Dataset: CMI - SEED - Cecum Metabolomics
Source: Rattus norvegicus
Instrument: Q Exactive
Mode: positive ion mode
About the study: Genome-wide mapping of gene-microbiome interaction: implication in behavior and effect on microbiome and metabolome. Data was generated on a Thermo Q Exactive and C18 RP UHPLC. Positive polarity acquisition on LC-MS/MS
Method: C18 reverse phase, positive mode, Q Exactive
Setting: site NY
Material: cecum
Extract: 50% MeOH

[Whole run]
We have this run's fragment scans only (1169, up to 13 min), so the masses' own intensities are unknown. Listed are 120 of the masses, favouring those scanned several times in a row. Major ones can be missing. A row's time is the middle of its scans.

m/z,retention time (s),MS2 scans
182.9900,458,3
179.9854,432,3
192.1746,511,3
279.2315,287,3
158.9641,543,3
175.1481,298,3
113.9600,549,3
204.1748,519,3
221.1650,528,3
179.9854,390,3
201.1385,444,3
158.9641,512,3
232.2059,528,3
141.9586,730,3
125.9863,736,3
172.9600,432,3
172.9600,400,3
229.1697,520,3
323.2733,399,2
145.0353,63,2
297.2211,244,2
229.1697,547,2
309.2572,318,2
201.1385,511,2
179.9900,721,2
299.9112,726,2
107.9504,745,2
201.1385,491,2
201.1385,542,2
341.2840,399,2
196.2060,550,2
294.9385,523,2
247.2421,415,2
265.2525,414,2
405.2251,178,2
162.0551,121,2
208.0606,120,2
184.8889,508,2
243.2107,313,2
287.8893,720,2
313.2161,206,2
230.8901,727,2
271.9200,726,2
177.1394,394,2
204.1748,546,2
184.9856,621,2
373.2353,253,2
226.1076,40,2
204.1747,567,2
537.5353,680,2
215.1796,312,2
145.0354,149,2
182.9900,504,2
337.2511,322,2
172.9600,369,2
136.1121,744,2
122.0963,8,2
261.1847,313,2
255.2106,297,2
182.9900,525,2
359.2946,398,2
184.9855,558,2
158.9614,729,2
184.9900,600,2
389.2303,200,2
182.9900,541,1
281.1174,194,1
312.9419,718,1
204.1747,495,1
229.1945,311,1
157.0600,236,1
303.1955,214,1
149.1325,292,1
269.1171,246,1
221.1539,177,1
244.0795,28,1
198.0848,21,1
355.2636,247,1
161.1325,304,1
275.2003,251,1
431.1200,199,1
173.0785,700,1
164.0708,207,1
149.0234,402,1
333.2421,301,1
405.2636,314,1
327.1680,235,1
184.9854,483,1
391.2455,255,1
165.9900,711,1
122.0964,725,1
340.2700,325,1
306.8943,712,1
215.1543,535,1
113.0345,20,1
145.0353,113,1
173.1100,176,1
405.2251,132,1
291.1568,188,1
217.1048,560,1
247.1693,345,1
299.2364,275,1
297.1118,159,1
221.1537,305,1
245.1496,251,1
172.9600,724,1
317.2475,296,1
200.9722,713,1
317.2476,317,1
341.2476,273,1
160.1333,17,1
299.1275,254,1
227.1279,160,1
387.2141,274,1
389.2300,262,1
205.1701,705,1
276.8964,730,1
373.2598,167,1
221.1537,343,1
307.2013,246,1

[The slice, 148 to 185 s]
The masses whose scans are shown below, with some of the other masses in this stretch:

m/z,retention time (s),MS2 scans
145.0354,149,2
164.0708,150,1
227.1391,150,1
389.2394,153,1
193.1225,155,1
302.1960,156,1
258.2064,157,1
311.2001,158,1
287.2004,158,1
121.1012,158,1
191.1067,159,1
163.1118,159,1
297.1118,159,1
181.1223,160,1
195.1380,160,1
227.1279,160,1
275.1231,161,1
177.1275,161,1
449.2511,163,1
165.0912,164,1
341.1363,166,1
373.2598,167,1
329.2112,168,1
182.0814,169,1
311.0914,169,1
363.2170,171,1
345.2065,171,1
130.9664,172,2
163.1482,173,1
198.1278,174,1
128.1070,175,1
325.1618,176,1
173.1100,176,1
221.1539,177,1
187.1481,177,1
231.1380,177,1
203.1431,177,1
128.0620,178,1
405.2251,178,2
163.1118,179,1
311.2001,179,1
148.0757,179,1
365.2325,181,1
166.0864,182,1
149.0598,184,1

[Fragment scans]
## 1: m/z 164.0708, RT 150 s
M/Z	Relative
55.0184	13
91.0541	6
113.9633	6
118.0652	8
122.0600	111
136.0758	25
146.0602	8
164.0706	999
C9H10NO2+; most likely C9H9NO2 as [M+H]+. No structure assigned.
Structure candidates for C9H9NO2 [M+H]+, most likely first:
- 7-Hydroxy-3,4-dihydrocarbostyril, O=C1CCc2ccc(O)cc2N1: 0.06
- O=C1CCc2cc(O)ccc2N1: 0.03
- O=C1CCc2cccc(O)c2N1: 0.03
- not listed: 0.88

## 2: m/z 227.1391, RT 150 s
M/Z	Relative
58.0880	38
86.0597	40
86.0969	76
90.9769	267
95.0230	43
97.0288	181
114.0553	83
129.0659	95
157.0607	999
C11H19N2O3+; most likely C11H18N2O3 as [M+H]+. No structure assigned.

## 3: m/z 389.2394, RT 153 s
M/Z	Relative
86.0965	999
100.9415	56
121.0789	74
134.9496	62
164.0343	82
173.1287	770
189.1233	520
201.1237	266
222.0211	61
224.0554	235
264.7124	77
C17H33N4O6+; most likely C17H32N4O6 as [M+H]+. No structure assigned.
Structure candidates for C17H32N4O6 [M+H]+, most likely first:
- CC(C)CC(NC(=O)C(N)CO)C(=O)NC(CC(C)C)C(=O)NCC(=O)O (in silico): 0.12
- CCC(C)C(NC(=O)C(N)CO)C(=O)NC(CC(C)C)C(=O)NCC(=O)O (in silico): 0.03
- not listed: 0.85

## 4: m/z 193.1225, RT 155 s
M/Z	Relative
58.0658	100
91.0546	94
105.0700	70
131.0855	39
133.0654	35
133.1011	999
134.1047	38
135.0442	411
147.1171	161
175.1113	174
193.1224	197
Composition C12H17O2+; not identified further.
Structure candidates for C12H16O2 [M+H]+, most likely first:
- CC(=O)OC1CC2CC1C1CC=CC21: 0.22
- C=C(C)C1C=CC2(C)OC(=O)CC2C1: 0.06
- not listed: 0.72

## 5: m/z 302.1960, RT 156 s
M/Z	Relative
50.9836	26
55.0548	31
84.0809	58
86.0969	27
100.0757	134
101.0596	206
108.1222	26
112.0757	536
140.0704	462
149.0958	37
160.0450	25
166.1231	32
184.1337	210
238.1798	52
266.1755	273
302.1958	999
C15H28NO5+; most likely C15H27NO5 as [M+H]+. No structure assigned. Class: Fatty Acyls.

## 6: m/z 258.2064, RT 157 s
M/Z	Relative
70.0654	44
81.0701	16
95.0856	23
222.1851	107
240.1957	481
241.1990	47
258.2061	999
C14H28NO3+; most likely C14H27NO3 as [M+H]+. No structure assigned.
Structure candidates for C14H27NO3 [M+H]+, most likely first:
- CC1NC(CCCCCCCC(=O)O)CCC1O: 0.21
- not listed: 0.79

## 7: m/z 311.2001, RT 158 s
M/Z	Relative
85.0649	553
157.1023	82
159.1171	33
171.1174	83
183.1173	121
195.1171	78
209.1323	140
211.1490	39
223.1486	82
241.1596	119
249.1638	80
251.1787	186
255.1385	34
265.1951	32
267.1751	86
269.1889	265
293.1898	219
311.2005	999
Composition C21H27O2+; not identified further.
Structure candidates, most likely first:
- CC(=O)C1CC=C2C3=C(CCC21C)C1(C)CCC(=O)C=C1CC3 as [M+H]+: 0.26
- CC(=O)C1CCC2C3C=CC4=CC(=O)CCC4(C)C3C(O)CC12C as [M+H-H2O]+: 0.09
- 12ss-Hydroxy-pregna-4,6-dien-3,20-dion, CC(=O)C1CCC2C3C=CC4=CC(=O)CCC4(C)C3CC(O)C12C as [M+H-H2O]+: 0.08
- not listed: 0.57

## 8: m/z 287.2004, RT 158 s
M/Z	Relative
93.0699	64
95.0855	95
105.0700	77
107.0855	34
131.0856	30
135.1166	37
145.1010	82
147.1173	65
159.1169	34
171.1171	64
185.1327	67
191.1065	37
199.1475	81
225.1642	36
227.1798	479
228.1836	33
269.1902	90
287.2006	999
Composition C19H27O2+; not identified further.

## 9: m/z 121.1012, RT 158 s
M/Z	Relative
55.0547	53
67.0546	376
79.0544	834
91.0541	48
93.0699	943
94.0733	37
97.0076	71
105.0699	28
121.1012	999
Composition C9H13+; not identified further.

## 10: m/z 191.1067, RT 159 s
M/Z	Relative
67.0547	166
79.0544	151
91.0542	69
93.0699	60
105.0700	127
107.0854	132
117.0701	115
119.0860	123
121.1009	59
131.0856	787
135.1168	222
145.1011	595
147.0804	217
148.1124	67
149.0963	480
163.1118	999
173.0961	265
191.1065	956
Composition C12H15O2+; not identified further.

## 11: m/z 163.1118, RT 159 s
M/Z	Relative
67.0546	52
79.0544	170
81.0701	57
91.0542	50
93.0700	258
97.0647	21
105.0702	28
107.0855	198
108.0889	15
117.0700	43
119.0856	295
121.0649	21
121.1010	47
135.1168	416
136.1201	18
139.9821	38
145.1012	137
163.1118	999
Composition C11H15O+; not identified further.

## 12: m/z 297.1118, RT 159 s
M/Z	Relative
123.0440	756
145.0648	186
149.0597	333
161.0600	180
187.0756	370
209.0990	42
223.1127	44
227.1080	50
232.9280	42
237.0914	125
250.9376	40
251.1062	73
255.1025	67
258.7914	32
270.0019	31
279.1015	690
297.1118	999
Composition C18H17O4+; not identified further.

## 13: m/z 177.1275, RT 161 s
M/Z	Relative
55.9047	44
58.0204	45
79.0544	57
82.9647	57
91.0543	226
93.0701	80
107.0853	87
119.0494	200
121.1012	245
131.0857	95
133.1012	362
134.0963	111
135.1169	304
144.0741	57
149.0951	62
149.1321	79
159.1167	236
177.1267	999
Composition C12H17O+; not identified further.

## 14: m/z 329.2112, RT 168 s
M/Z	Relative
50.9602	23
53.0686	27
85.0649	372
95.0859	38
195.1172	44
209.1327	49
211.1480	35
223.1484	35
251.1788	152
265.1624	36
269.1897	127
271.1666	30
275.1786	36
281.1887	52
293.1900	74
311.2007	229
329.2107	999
Composition C21H29O3+; not identified further.

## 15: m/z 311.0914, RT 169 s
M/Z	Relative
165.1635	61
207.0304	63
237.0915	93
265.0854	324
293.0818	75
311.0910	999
C18H15O5+; most likely C18H14O5 as [M+H]+. No structure assigned.

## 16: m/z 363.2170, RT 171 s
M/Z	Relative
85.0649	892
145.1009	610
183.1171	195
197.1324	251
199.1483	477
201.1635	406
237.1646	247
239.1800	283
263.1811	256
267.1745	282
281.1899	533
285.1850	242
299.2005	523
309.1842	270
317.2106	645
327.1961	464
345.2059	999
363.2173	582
Composition C21H31O5+; not identified further.

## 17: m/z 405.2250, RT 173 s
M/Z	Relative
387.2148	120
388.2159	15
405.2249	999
C21H34NaO6+; most likely C21H34O6 as [M+Na]+. No structure assigned.
Structure candidates for C21H34O6 [M+Na]+, most likely first:
- Sarcostin, CC(O)C1(O)CCC2(O)C3(O)CC=C4CC(O)CCC4(C)C3CC(O)C12C: 0.16
- CC(O)C1(O)CCC2(O)C3CC=C4CC(O)CCC4(C)C3C(O)C2(O)C1C: 0.03
- not listed: 0.81

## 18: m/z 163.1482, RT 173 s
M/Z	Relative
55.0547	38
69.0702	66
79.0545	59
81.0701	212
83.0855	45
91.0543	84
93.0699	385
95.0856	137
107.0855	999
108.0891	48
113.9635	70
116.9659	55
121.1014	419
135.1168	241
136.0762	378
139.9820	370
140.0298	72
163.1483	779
Composition C12H19+; not identified further.

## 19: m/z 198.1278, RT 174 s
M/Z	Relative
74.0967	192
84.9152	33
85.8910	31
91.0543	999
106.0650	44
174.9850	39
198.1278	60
Composition C14H16N+; not identified further.

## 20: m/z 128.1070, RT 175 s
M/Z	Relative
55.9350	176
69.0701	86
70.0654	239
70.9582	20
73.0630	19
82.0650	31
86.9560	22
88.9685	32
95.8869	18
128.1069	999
Composition C7H14NO+; not identified further.

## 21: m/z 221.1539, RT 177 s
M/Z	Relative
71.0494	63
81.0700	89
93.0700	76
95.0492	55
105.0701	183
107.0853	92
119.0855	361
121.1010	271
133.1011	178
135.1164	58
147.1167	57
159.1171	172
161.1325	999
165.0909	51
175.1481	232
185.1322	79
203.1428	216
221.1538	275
C14H21O2+; most likely C14H20O2 as [M+H]+. No structure assigned.

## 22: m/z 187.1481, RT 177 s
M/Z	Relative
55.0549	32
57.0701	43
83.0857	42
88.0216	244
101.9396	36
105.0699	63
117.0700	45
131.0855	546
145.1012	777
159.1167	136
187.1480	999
Composition C14H19+; not identified further.

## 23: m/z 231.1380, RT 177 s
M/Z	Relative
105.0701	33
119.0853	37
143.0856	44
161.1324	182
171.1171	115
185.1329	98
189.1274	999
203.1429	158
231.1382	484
Composition C15H19O2+; not identified further.

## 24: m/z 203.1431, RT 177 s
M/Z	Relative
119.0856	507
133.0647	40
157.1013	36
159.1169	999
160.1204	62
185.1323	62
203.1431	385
Comes out with scan 21, and the two masses fit one molecule, C14H20O2, as [M+H]+ there and [M+H-H2O]+ here. That would make the ion C14H19O+.

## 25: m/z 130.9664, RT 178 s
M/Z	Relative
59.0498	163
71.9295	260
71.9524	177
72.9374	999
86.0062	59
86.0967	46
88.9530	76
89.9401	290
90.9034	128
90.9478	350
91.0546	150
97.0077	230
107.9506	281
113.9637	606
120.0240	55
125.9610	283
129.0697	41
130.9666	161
Reads as inorganic or metal-containing ion.

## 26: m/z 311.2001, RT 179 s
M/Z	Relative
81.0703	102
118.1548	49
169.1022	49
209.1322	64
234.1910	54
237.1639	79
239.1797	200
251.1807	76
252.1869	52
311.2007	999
Composition C21H27O2+; not identified further. This scan alone may not settle the call.
Structure candidates for C21H30O4 [M+H-2H2O]+, most likely first:
- CC12CCC(O)CC1=CCC1C2CCC2(C)C1CC1OC12C(=O)CO: 0.08
- CC1=C(C=CC2=CCCC3(C)C2CCC3(O)C(=O)CO)CC(O)CC1: 0.05
- CC12CCC=CC1=CCC1C2C(O)CC2(C)C1CCC2(O)C(=O)CO: 0.04
- CC1OC(=O)C23CCC4C(CC=C5CC(O)CCC54C)C2(O)CCC13: 0.04
- not listed: 0.79

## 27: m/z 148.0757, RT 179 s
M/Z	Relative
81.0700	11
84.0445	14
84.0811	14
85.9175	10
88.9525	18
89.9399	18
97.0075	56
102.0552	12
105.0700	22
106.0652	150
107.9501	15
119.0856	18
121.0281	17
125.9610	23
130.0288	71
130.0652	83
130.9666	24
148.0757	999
Losses from the precursor: H2O to 130.0652, C2H2O to 106.0652, HNCO to 105.0700. Composition C9H10NO+; not identified further.

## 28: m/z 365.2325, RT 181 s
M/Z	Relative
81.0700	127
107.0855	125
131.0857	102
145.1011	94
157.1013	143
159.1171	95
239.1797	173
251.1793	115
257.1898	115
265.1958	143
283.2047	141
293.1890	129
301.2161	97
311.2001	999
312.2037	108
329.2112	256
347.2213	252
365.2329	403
C21H33O5+; most likely C21H32O5 as [M+H]+. No structure assigned.
Structure candidates for C21H32O5 [M+H]+, most likely first:
- 3a,11b,21-Trihydroxy-20-oxo-5b-pregnan-18-al, CC12CCC(O)CC1CCC1C2C(O)CC2(C=O)C(C(=O)CO)CCC12: 0.27
- Tetrahydrocortisone, CC12CCC(O)CC1CCC1C2C(=O)CC2(C)C1CCC2(O)C(=O)CO: 0.16
- Tetrahydroaldosterone, CC12CCC(O)CC1CCC1C2C2CC3(C(O)O2)C(C(=O)CO)CCC13: 0.05
- not listed: 0.52

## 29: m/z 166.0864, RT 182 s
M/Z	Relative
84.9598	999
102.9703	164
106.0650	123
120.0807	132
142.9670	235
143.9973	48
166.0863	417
Losses from the precursor: CH2O2 to 120.0807, C2H4O2 to 106.0650. Composition C9H12NO2+; not identified further. Some main peaks are unassigned, so the spectrum may be mixed.

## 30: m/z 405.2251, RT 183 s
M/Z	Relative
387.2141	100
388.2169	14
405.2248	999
Losses from the precursor: H2O to 387.2141. C21H34NaO6+; most likely C21H34O6 as [M+Na]+. No structure assigned.
Structure candidates for C21H34O6 [M+Na]+, most likely first:
- Sarcostin, CC(O)C1(O)CCC2(O)C3(O)CC=C4CC(O)CCC4(C)C3CC(O)C12C: 0.16
- CC(O)C1(O)CCC2(O)C3CC=C4CC(O)CCC4(C)C3C(O)C2(O)C1C: 0.03
- not listed: 0.81

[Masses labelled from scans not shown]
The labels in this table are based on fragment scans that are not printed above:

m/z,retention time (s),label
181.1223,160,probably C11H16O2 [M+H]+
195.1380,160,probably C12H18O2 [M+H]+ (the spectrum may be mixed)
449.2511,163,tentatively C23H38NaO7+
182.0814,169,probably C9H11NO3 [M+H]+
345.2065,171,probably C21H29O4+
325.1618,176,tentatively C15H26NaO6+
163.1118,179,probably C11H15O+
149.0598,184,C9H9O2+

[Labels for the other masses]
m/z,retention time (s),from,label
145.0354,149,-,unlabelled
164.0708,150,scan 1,probably C9H9NO2 [M+H]+
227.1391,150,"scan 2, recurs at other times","probably C11H18N2O3 [M+H]+ (perhaps background, or a peak's tail)"
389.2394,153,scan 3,probably C17H32N4O6 [M+H]+
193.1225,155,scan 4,C12H17O2+
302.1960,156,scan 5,probably C15H27NO5 [M+H]+
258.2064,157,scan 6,probably C14H27NO3 [M+H]+
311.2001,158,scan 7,C21H27O2+
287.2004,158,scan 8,C19H27O2+
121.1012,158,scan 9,C9H13+
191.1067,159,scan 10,C12H15O2+
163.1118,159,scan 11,C11H15O+
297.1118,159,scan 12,C18H17O4+
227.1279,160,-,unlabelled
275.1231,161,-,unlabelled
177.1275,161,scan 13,C12H17O+
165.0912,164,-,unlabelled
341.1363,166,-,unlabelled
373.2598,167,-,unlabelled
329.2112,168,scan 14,C21H29O3+
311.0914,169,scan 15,probably C18H14O5 [M+H]+
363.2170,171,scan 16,C21H31O5+
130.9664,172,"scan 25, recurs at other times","probably an inorganic or metal-containing ion (perhaps background, or a peak's tail)"
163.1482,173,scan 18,C12H19+
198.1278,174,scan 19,C14H16N+
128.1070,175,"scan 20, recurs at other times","C7H14NO+ (perhaps background, or a peak's tail)"
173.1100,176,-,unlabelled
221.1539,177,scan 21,probably C14H20O2 [M+H]+
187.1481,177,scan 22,C14H19+
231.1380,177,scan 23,C15H19O2+
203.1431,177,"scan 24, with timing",probably [M+H-H2O]+ of the molecule that gives 221.1539 (C14H20O2)
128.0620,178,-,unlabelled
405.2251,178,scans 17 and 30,probably C21H34O6 [M+Na]+
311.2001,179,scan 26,probably C21H27O2+
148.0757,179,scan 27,probably C9H10NO+
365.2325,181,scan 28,probably C21H32O5 [M+H]+
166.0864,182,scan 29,probably C9H12NO2+ (the spectrum may be mixed)

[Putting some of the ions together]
- At 177 s, 2 masses probably come from one molecule, C14H20O2: 221.1539 [M+H]+ and 203.1431 [M+H-H2O]+.